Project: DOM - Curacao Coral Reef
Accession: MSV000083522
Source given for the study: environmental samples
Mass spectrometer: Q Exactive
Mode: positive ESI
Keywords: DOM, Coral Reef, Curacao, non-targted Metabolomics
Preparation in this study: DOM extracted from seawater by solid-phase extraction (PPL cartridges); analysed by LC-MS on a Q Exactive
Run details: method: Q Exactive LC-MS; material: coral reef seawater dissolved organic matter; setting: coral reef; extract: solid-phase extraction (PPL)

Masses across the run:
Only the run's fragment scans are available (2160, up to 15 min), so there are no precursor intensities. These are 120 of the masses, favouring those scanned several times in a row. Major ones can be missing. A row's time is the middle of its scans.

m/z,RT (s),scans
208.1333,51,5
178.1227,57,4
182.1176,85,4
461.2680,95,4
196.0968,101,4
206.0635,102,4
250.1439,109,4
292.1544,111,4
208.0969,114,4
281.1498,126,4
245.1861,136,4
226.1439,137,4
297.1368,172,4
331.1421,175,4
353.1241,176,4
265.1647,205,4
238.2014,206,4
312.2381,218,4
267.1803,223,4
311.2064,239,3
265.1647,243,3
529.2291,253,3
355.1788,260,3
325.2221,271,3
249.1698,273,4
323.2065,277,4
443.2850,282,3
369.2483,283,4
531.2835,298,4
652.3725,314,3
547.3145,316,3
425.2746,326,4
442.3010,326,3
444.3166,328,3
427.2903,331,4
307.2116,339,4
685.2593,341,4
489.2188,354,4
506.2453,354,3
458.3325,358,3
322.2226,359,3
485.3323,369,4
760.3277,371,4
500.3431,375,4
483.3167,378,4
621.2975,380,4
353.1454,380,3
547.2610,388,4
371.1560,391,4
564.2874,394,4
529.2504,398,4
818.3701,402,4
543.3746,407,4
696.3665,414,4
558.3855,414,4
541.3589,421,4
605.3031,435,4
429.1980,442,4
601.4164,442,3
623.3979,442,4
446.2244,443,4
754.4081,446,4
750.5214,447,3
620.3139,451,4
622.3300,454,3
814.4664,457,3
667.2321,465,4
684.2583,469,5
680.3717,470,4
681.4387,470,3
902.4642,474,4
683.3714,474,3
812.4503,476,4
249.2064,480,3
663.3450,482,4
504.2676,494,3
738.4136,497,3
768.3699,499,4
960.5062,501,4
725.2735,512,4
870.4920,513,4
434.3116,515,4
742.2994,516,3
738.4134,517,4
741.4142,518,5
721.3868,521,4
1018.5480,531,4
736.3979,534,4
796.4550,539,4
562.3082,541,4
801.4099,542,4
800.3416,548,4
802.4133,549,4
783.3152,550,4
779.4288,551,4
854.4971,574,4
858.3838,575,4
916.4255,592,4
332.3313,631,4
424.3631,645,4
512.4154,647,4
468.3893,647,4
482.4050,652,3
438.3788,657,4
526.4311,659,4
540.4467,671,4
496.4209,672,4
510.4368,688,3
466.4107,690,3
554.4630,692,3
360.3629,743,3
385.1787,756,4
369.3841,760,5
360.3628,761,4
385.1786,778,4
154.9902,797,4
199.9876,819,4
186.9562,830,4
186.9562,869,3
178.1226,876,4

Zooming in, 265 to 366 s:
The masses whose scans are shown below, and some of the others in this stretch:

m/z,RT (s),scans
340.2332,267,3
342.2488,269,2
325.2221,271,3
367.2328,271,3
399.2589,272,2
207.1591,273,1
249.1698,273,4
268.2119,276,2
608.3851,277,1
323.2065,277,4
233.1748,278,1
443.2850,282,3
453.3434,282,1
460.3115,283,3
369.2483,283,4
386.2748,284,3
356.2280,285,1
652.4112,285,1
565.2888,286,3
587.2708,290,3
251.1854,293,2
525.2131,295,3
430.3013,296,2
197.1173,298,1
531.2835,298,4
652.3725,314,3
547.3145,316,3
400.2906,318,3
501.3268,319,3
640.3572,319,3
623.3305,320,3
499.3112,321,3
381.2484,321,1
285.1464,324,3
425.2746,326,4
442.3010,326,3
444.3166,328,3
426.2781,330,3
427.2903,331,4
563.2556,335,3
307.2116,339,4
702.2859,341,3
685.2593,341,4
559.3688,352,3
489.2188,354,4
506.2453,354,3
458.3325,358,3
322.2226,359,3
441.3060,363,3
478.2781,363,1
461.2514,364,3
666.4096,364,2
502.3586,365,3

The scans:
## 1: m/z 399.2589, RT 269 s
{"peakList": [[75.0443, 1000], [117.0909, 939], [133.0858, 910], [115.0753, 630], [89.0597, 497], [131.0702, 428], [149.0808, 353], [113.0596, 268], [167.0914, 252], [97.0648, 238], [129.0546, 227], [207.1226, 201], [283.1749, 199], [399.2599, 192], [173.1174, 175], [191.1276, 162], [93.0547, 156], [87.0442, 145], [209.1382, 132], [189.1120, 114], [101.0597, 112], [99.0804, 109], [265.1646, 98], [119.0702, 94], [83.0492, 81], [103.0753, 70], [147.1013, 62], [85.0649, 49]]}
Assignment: Ion C18H39O9+, likely [M+H]+ of C18H38O9; structure open.
Annotated peaks: m/z 75.0443 C3H7O2+; m/z 83.0492 C5H7O+; m/z 85.0649 C5H9O+; m/z 87.0442 C4H7O2+; m/z 89.0597 C4H9O2+; m/z 93.0547 C3H9O3+; m/z 97.0648 C6H9O+; m/z 99.0804 C6H11O+; m/z 101.0597 C5H9O2+; m/z 103.0753 C5H11O2+; m/z 113.0596 C6H9O2+; m/z 115.0753 C6H11O2+; m/z 117.0909 C6H13O2+; m/z 119.0702 C5H11O3+; m/z 129.0546 C6H9O3+; m/z 131.0702 C6H11O3+; m/z 133.0858 C6H13O3+; m/z 147.1013 C7H15O3+; m/z 149.0808 C6H13O4+; m/z 167.0914 C6H15O5+; m/z 173.1174 C9H17O3+; m/z 189.1120 C9H17O4+; m/z 191.1276 C9H19O4+; m/z 207.1226 C9H19O5+; m/z 209.1382 C9H21O5+; m/z 265.1646 C12H25O6+; m/z 283.1749 C12H27O7+; m/z 399.2599 precursor

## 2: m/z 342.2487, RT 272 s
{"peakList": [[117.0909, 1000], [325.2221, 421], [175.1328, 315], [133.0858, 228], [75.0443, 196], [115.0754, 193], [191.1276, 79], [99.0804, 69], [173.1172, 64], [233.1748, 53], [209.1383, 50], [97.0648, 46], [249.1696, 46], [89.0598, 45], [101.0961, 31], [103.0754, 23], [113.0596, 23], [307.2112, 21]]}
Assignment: Ion C15H36NO7+, likely [M+NH4]+ of C15H32O7; structure open. Class: Glycerolipids.
Annotated peaks: m/z 75.0443 C3H7O2+; m/z 89.0598 C4H9O2+; m/z 97.0648 C6H9O+; m/z 99.0804 C6H11O+; m/z 115.0754 C6H11O2+; m/z 117.0909 C6H13O2+; m/z 133.0858 C6H13O3+; m/z 173.1172 C9H17O3+; m/z 175.1328 C9H19O3+; m/z 209.1383 C9H21O5+; m/z 233.1748 C12H25O4+; m/z 249.1696 C12H25O5+; m/z 325.2221 C15H33O7+ loss of NH3

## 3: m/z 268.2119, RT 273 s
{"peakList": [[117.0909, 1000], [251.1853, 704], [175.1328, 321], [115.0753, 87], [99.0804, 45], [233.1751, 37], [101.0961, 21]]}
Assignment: Ion C12H30NO5+, likely [M+NH4]+ of C12H26O5; structure open. Class: Organooxygen compounds.
Chance of each structure for C12H26O5 [M+NH4]+: 3-[3-[3-(3-hydroxypropoxy)propoxy]propoxy]propan-1-ol, OCCCOCCCOCCCOCCCO: 0.22; CC(O)COCC(C)OC(C)COCC(C)O: 0.10; CC(O)COC(C)COCC(C)OCC(C)O: 0.03; none of these: 0.65
Annotated peaks: m/z 99.0804 C6H11O+; m/z 115.0753 C6H11O2+; m/z 117.0909 C6H13O2+; m/z 175.1328 C9H19O3+; m/z 251.1853 C12H27O5+ loss of NH3

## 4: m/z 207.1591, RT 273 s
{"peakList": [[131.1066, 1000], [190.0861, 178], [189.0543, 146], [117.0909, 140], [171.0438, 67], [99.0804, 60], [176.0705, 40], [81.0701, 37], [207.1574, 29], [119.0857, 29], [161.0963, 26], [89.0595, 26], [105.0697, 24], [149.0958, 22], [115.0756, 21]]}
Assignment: Ion C10H23O4+, likely [M+H]+ of C10H22O4; structure open. Class: Organooxygen compounds.
Annotated peaks: m/z 99.0804 C6H11O+; m/z 117.0909 C6H13O2+ loss of C4H10O2; m/z 131.1066 C7H15O2+ loss of C3H8O2; m/z 207.1574 precursor

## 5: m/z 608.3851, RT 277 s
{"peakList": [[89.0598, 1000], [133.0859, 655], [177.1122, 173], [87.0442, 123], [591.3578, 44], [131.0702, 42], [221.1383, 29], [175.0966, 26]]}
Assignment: Tentative: HO-PEG13-OH (C26H54O14, [M+NH4]+), OCCOCCOCCOCCOCCOCCOCCOCCOCCOCCOCCOCCOCCO, or a close isomer.
Annotated peaks: m/z 87.0442 C4H7O2+; m/z 89.0598 C4H9O2+; m/z 133.0859 C6H13O3+; m/z 177.1122 C8H17O4+; m/z 221.1383 C10H21O5+

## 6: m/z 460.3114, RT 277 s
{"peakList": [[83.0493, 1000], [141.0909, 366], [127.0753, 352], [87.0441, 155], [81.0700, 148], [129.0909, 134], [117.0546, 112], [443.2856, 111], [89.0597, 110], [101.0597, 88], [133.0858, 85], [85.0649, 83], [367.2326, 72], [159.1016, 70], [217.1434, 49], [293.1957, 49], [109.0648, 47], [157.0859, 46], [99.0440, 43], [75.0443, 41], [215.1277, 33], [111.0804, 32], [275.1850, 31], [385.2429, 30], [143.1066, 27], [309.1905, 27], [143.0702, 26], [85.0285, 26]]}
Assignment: Ion C20H46NO10+, likely [M+NH4]+ of C20H42O10; structure open.
Chance of each structure for C20H42O10 [M+NH4]+: CC(O)COCC(COCCOCCOCCO)(COCC(C)O)COCC(C)O (in silico): 0.10; 1,2,3,4,5-pentakis(2-methoxyethoxy)pentane, COCCOCC(OCCOC)C(OCCOC)C(COCCOC)OCCOC: 0.04; none of these: 0.86
Annotated peaks: m/z 75.0443 C3H7O2+; m/z 81.0700 C6H9+; m/z 83.0493 C5H7O+; m/z 85.0649 C5H9O+; m/z 87.0441 C4H7O2+; m/z 89.0597 C4H9O2+; m/z 99.0440 C5H7O2+; m/z 101.0597 C5H9O2+; m/z 109.0648 C7H9O+; m/z 117.0546 C5H9O3+; m/z 127.0753 C7H11O2+; m/z 129.0909 C7H13O2+; m/z 133.0858 C6H13O3+; m/z 141.0909 C8H13O2+; m/z 157.0859 C8H13O3+; m/z 159.1016 C8H15O3+; m/z 217.1434 C11H21O4+; m/z 367.2326 C17H35O8+; m/z 443.2856 C20H43O10+ loss of NH3

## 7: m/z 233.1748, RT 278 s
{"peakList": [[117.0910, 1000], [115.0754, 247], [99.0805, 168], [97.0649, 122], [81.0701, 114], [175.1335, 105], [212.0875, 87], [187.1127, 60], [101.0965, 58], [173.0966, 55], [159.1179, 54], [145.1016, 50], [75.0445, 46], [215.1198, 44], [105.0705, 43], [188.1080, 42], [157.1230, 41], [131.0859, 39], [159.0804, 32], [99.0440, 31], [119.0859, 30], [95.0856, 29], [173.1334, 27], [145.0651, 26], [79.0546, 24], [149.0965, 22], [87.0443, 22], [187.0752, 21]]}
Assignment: Appears at about the same time as scan 3, and together they fit one molecule, C12H26O5, as [M+NH4]+ there and [M+H-H2O]+ here. So this ion is probably C12H25O4+.
Annotated peaks: m/z 75.0445 C3H7O2+; m/z 81.0701 C6H9+; m/z 97.0649 C6H9O+; m/z 99.0805 C6H11O+; m/z 101.0965 C6H13O+; m/z 105.0705 C8H9+; m/z 115.0754 C6H11O2+; m/z 117.0910 C6H13O2+; m/z 145.1016 C11H13+; m/z 157.1230 C9H17O2+ loss of C3H8O2; m/z 175.1335 C9H19O3+ loss of C3H6O

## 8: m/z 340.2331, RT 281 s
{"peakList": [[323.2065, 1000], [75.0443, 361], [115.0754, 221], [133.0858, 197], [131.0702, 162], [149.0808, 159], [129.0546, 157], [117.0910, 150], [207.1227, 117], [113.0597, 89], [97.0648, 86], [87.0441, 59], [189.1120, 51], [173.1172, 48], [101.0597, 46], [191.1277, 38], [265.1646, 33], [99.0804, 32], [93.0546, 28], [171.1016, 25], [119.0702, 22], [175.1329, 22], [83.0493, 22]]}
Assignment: Ion C15H34NO7+, likely [M+NH4]+ of C15H30O7; structure open.
Annotated peaks: m/z 75.0443 C3H7O2+; m/z 87.0441 C4H7O2+; m/z 97.0648 C6H9O+; m/z 101.0597 C5H9O2+; m/z 113.0597 C6H9O2+; m/z 115.0754 C6H11O2+; m/z 117.0910 C6H13O2+; m/z 129.0546 C6H9O3+; m/z 131.0702 C6H11O3+; m/z 133.0858 C6H13O3+; m/z 149.0808 C6H13O4+; m/z 173.1172 C9H17O3+; m/z 207.1227 C9H19O5+; m/z 323.2065 C15H31O7+ loss of NH3

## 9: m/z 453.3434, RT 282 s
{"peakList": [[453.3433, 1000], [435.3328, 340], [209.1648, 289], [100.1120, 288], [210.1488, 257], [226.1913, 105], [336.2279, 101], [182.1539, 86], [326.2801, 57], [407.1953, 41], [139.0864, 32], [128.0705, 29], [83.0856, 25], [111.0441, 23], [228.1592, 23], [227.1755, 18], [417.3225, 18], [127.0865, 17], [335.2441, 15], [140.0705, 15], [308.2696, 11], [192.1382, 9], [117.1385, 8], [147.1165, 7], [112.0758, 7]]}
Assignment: Composition C24H45N4O4+; not identified further.
Annotated peaks: m/z 83.0856 C6H11+; m/z 100.1120 C6H14N+; m/z 111.0441 C6H7O2+; m/z 127.0865 C6H11N2O+; m/z 128.0705 C6H10NO2+; m/z 139.0864 C7H11N2O+; m/z 140.0705 C7H10NO2+; m/z 182.1539 C11H20NO+; m/z 209.1648 C12H21N2O+; m/z 210.1488 C12H20NO2+; m/z 226.1913 C12H24N3O+; m/z 227.1755 C12H23N2O2+; m/z 228.1592 C12H22NO3+; m/z 326.2801 C18H36N3O2+; m/z 335.2441 C18H31N4O2+; m/z 336.2279 C18H30N3O3+; m/z 417.3225 C24H41N4O2+ loss of 2 H2O; m/z 435.3328 C24H43N4O3+ loss of H2O; m/z 453.3433 precursor

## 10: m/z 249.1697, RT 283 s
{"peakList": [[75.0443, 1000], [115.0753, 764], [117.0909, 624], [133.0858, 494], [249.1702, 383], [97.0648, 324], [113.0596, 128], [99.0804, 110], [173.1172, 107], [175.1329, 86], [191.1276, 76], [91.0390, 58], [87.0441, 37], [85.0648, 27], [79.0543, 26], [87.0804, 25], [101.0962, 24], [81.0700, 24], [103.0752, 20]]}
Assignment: Composition C12H25O5+; not identified further.
Annotated peaks: m/z 75.0443 C3H7O2+; m/z 91.0390 C3H7O3+; m/z 97.0648 C6H9O+; m/z 99.0804 C6H11O+; m/z 113.0596 C6H9O2+; m/z 115.0753 C6H11O2+; m/z 117.0909 C6H13O2+; m/z 133.0858 C6H13O3+; m/z 173.1172 C9H17O3+ loss of C3H8O2; m/z 175.1329 C9H19O3+ loss of C3H6O2; m/z 191.1276 C9H19O4+ loss of C3H6O; m/z 249.1702 precursor

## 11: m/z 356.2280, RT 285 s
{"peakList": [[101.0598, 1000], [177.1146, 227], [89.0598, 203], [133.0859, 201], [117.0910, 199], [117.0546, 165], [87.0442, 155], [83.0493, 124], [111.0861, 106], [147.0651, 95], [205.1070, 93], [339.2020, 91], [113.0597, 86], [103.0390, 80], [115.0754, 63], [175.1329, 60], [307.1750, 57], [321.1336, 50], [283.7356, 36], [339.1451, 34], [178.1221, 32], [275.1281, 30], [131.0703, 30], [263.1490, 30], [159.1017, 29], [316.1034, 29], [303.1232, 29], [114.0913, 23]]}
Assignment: Composition C15H34NO8+; not identified further.
Annotated peaks: m/z 83.0493 C5H7O+; m/z 87.0442 C4H7O2+; m/z 89.0598 C4H9O2+; m/z 101.0598 C5H9O2+; m/z 103.0390 C4H7O3+; m/z 113.0597 C6H9O2+; m/z 115.0754 C6H11O2+; m/z 117.0546 C5H9O3+; m/z 117.0910 C6H13O2+; m/z 133.0859 C6H13O3+; m/z 147.0651 C6H11O4+; m/z 175.1329 C9H19O3+; m/z 177.1146 C11H15NO+•; m/z 307.1750 C14H27O7+; m/z 339.2020 C15H31O8+ loss of NH3

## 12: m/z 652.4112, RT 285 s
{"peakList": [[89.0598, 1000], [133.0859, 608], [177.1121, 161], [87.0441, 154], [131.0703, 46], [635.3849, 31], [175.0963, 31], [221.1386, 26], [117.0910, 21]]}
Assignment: Formula C28H58O15, ion [M+NH4]+. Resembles HO-PEG14-OH (OCCOCCOCCOCCOCCOCCOCCOCCOCCOCCOCCOCCOCCOCCO) but not peak for peak; possibly an isomer.
Annotated peaks: m/z 87.0441 C4H7O2+; m/z 89.0598 C4H9O2+; m/z 117.0910 C6H13O2+; m/z 131.0703 C6H11O3+; m/z 133.0859 C6H13O3+; m/z 175.0963 C8H15O4+; m/z 177.1121 C8H17O4+; m/z 221.1386 C10H21O5+; m/z 635.3849 C28H59O15+ loss of NH3

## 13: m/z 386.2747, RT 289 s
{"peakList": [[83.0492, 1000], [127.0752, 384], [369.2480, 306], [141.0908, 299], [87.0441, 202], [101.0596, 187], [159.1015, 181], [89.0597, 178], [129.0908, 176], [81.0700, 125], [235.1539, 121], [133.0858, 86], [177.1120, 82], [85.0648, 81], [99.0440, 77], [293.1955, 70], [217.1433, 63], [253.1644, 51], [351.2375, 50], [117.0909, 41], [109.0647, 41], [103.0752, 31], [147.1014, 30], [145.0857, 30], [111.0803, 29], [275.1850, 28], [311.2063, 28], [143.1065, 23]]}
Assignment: Ion C17H40NO8+, likely [M+NH4]+ of C17H36O8; structure open.
Chance of each structure for C17H36O8 [M+NH4]+: pentaerythritol propoxylate (5/4 PO/OH), CC(O)COCC(COCC(C)O)(COCC(C)O)COCC(C)O: 0.18; OCCCOCC(COCCCO)(COCCCO)COCCCO: 0.15; none of these: 0.67
Annotated peaks: m/z 81.0700 C6H9+; m/z 83.0492 C5H7O+; m/z 85.0648 C5H9O+; m/z 87.0441 C4H7O2+; m/z 89.0597 C4H9O2+; m/z 99.0440 C5H7O2+; m/z 101.0596 C5H9O2+; m/z 109.0647 C7H9O+; m/z 117.0909 C6H13O2+; m/z 127.0752 C7H11O2+; m/z 129.0908 C7H13O2+; m/z 133.0858 C6H13O3+; m/z 141.0908 C8H13O2+; m/z 159.1015 C8H15O3+; m/z 177.1120 C8H17O4+; m/z 253.1644 C11H25O6+; m/z 293.1955 C14H29O6+; m/z 351.2375 C17H35O7+ loss of H2O + NH3; m/z 369.2480 C17H37O8+ loss of NH3

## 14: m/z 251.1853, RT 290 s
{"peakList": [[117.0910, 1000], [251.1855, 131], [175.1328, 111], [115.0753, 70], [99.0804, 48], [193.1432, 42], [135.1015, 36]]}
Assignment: Ion C12H27O5+, likely [M+H]+ of C12H26O5; structure open. Class: Organooxygen compounds.
Chance of each structure for C12H26O5 [M+H]+: CC(O)COCC(C)OC(C)COCC(C)O: 0.29; Tetrapropylene glycol, CC(O)COC(C)COC(C)COC(C)CO: 0.18; CC(O)COC(C)COCC(C)OCC(C)O: 0.17; 1-[2-[2-(2-hydroxypropoxy)propoxy]propoxy]propan-2-ol, CC(O)COCC(C)OCC(C)OCC(C)O: 0.09; 3-[3-[3-(3-hydroxypropoxy)propoxy]propoxy]propan-1-ol, OCCCOCCCOCCCOCCCO: 0.09; none of these: 0.18
Annotated peaks: m/z 99.0804 C6H11O+; m/z 115.0753 C6H11O2+; m/z 117.0910 C6H13O2+; m/z 175.1328 C9H19O3+ loss of C3H8O2; m/z 193.1432 C9H21O4+ loss of C3H6O; m/z 251.1855 precursor

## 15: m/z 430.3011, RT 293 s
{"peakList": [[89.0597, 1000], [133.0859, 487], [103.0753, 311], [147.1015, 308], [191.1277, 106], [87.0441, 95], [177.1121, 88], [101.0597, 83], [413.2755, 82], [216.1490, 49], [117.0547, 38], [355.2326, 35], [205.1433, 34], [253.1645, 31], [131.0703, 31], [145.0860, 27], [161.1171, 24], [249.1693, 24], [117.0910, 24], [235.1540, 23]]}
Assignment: Ion C19H44NO9+, likely [M+NH4]+ of C19H40O9; structure open. Class: Organooxygen compounds.
Annotated peaks: m/z 87.0441 C4H7O2+; m/z 89.0597 C4H9O2+; m/z 101.0597 C5H9O2+; m/z 103.0753 C5H11O2+; m/z 133.0859 C6H13O3+; m/z 147.1015 C7H15O3+; m/z 177.1121 C8H17O4+; m/z 191.1277 C9H19O4+; m/z 413.2755 C19H41O9+ loss of NH3

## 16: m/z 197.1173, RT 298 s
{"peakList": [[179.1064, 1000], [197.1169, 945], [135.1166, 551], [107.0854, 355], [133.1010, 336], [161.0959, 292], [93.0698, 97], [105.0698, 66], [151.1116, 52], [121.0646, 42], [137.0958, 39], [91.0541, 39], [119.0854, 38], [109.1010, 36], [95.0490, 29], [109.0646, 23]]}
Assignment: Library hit: Loliolide; C11H16O3; [M+H]+; CC1(C)CC(O)CC2(C)OC(=O)C=C12. Class: Benzofurans.
Annotated peaks: m/z 91.0541 C7H7+; m/z 93.0698 C7H9+; m/z 95.0490 C6H7O+; m/z 105.0698 C8H9+ loss of C3H8O3; m/z 107.0854 C8H11+ loss of C3H6O3; m/z 109.0646 C7H9O+ loss of C4H8O2; m/z 109.1010 C8H13+ loss of C3H4O3; m/z 119.0854 C9H11+ loss of C2H6O3; m/z 121.0646 C8H9O+ loss of C3H8O2; m/z 133.1010 C10H13+ loss of CH2O2 + H2O; m/z 135.1166 C10H15+ loss of CH2O3; m/z 137.0958 C9H13O+ loss of C2H4O2; m/z 151.1116 C10H15O+ loss of CH2O2; m/z 161.0959 C11H13O+ loss of 2 H2O; m/z 179.1064 C11H15O2+ loss of H2O; m/z 197.1169 precursor

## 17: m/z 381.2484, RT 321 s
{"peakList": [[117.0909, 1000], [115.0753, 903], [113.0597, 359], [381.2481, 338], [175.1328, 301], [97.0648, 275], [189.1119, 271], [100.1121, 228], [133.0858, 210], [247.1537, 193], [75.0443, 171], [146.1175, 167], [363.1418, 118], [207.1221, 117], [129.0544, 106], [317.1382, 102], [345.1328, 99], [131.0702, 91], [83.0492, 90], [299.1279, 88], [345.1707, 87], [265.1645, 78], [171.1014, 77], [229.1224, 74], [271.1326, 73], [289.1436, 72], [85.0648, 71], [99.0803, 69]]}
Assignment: Ion C18H37O8+, likely [M+H]+ of C18H36O8; structure open.
Annotated peaks: m/z 75.0443 C3H7O2+; m/z 83.0492 C5H7O+; m/z 85.0648 C5H9O+; m/z 97.0648 C6H9O+; m/z 99.0803 C6H11O+; m/z 113.0597 C6H9O2+; m/z 115.0753 C6H11O2+; m/z 117.0909 C6H13O2+; m/z 129.0544 C6H9O3+; m/z 131.0702 C6H11O3+; m/z 133.0858 C6H13O3+; m/z 171.1014 C9H15O3+; m/z 175.1328 C9H19O3+; m/z 189.1119 C9H17O4+; m/z 207.1221 C9H19O5+; m/z 247.1537 C12H23O5+; m/z 265.1645 C12H25O6+; m/z 381.2481 precursor

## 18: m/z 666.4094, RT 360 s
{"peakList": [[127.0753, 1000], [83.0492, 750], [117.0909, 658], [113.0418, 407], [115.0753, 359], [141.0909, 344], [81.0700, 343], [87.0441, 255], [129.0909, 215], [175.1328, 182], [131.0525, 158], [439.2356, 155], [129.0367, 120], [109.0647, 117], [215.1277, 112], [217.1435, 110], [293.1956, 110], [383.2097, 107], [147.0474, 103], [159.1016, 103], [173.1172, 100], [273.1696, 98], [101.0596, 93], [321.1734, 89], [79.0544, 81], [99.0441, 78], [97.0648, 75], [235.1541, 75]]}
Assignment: Fragments with one fitting formula: 173.1172 C9H17O3+, 159.1016 C8H15O3+, 141.0909 C8H13O2+, 129.0909 C7H13O2+, 127.0753 C7H11O2+, 117.0909 C6H13O2+, 115.0753 C6H11O2+, 109.0647 C7H9O+, 101.0596 C5H9O2+, 99.0441 C5H7O2+, 97.0648 C6H9O+, 87.0441 C4H7O2+, 83.0492 C5H7O+, 81.0700 C6H9+, 79.0544 C6H7+.

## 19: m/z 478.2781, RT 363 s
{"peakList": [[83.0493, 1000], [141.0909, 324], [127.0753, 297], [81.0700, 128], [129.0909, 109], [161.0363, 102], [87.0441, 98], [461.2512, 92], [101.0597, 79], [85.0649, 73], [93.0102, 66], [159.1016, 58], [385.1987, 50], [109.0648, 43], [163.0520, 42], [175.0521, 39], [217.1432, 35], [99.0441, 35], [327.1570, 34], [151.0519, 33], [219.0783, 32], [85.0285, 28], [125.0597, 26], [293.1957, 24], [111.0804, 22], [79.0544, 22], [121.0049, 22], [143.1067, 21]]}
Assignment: Tentative formulas, best first: C24H41NNaO7+ 0.33. Fragments with one fitting formula: 159.1016 C8H15O3+, 141.0909 C8H13O2+, 129.0909 C7H13O2+, 127.0753 C7H11O2+, 101.0597 C5H9O2+, 87.0441 C4H7O2+, 85.0649 C5H9O+, 83.0493 C5H7O+, 81.0700 C6H9+.

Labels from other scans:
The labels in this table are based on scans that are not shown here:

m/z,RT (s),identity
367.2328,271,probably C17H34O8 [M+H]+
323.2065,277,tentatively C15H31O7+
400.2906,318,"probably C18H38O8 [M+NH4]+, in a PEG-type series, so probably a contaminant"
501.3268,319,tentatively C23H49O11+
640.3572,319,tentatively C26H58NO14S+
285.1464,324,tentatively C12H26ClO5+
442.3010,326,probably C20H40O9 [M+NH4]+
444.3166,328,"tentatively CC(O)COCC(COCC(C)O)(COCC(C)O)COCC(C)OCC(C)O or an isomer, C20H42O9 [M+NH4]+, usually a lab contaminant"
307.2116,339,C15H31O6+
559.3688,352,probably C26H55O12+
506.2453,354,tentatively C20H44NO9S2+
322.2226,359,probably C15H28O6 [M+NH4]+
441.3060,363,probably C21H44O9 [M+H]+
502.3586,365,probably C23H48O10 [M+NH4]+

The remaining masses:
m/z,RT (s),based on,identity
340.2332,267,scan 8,probably C15H30O7 [M+NH4]+
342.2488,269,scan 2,"probably C15H32O7 [M+NH4]+, in a PEG-type series, so probably a contaminant"
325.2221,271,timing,"probably [M+H]+ of the molecule that gives 342.2488 (C15H32O7), in a PEG-type series, so probably a contaminant"
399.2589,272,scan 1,"probably C18H38O9 [M+H]+, in a PEG-type series, so probably a contaminant"
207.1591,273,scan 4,probably C10H22O4 [M+H]+
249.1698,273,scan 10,C12H25O5+
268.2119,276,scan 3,probably C12H26O5 [M+NH4]+
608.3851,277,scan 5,"tentatively HO-PEG13-OH or an isomer, C26H54O14 [M+NH4]+, usually a lab contaminant"
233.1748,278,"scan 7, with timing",probably [M+H-H2O]+ of the molecule that gives 268.2119 (C12H26O5)
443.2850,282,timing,"probably [M+H]+ of the molecule that gives 460.3115 (C20H42O10), in a PEG-type series, so probably a contaminant"
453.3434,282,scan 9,C24H45N4O4+
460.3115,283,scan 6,"probably C20H42O10 [M+NH4]+, in a PEG-type series, so probably a contaminant"
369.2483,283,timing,"probably [M+H]+ of the molecule that gives 386.2748 (C17H36O8), in a PEG-type series, so probably a contaminant"
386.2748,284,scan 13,"probably C17H36O8 [M+NH4]+, in a PEG-type series, so probably a contaminant"
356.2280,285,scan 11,C15H34NO8+
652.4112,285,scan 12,"tentatively HO-PEG14-OH or an isomer, C28H58O15 [M+NH4]+, usually a lab contaminant"
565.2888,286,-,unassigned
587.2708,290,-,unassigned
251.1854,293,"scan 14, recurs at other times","probably C12H26O5 [M+H]+ (perhaps background, or a peak's tail)"
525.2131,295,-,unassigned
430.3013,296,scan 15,"probably C19H40O9 [M+NH4]+, in a PEG-type series, so probably a contaminant"
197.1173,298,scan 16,"putatively Loliolide, C11H16O3 [M+H]+"
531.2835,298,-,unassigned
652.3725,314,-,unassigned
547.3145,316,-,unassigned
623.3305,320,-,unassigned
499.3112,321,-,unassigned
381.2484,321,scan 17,probably C18H36O8 [M+H]+
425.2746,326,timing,probably [M+H]+ of the molecule that gives 442.3010 (C20H40O9)
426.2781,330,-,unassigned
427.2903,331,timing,"probably [M+H]+ of the molecule that gives 444.3166 (tentatively CC(O)COCC(COCC(C)O)(COCC(C)O)COCC(C)OCC(C)O or an isomer), usually a lab contaminant"
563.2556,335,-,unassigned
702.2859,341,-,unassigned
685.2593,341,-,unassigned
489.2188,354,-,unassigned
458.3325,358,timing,probably [M+NH4]+ of the molecule that gives 441.3060 (C21H44O9)
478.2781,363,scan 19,unassigned
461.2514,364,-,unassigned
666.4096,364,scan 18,unassigned

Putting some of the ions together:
- At 269 s, 2 masses probably come from one molecule, C15H32O7, in a PEG-type series, so probably a contaminant: 342.2488 [M+NH4]+ and 325.2221 [M+H]+.
- At 276 s, 2 masses probably come from one molecule, C12H26O5: 268.2119 [M+NH4]+ and 233.1748 [M+H-H2O]+.
- At 283 s, 2 masses probably come from one molecule, C20H42O10, in a PEG-type series, so probably a contaminant: 460.3115 [M+NH4]+ and 443.2850 [M+H]+.
- At 284 s, 2 masses probably come from one molecule, C17H36O8, in a PEG-type series, so probably a contaminant: 386.2748 [M+NH4]+ and 369.2483 [M+H]+.
- At 326 s, 2 masses probably come from one molecule, C20H40O9: 442.3010 [M+NH4]+ and 425.2746 [M+H]+.
- At 328 s, 2 masses probably come from one molecule, tentatively CC(O)COCC(COCC(C)O)(COCC(C)O)COCC(C)OCC(C)O or an isomer (C20H42O9), usually a lab contaminant: 444.3166 [M+NH4]+ and 427.2903 [M+H]+.
- At 363 s, 2 masses probably come from one molecule, C21H44O9: 441.3060 [M+H]+ and 458.3325 [M+NH4]+.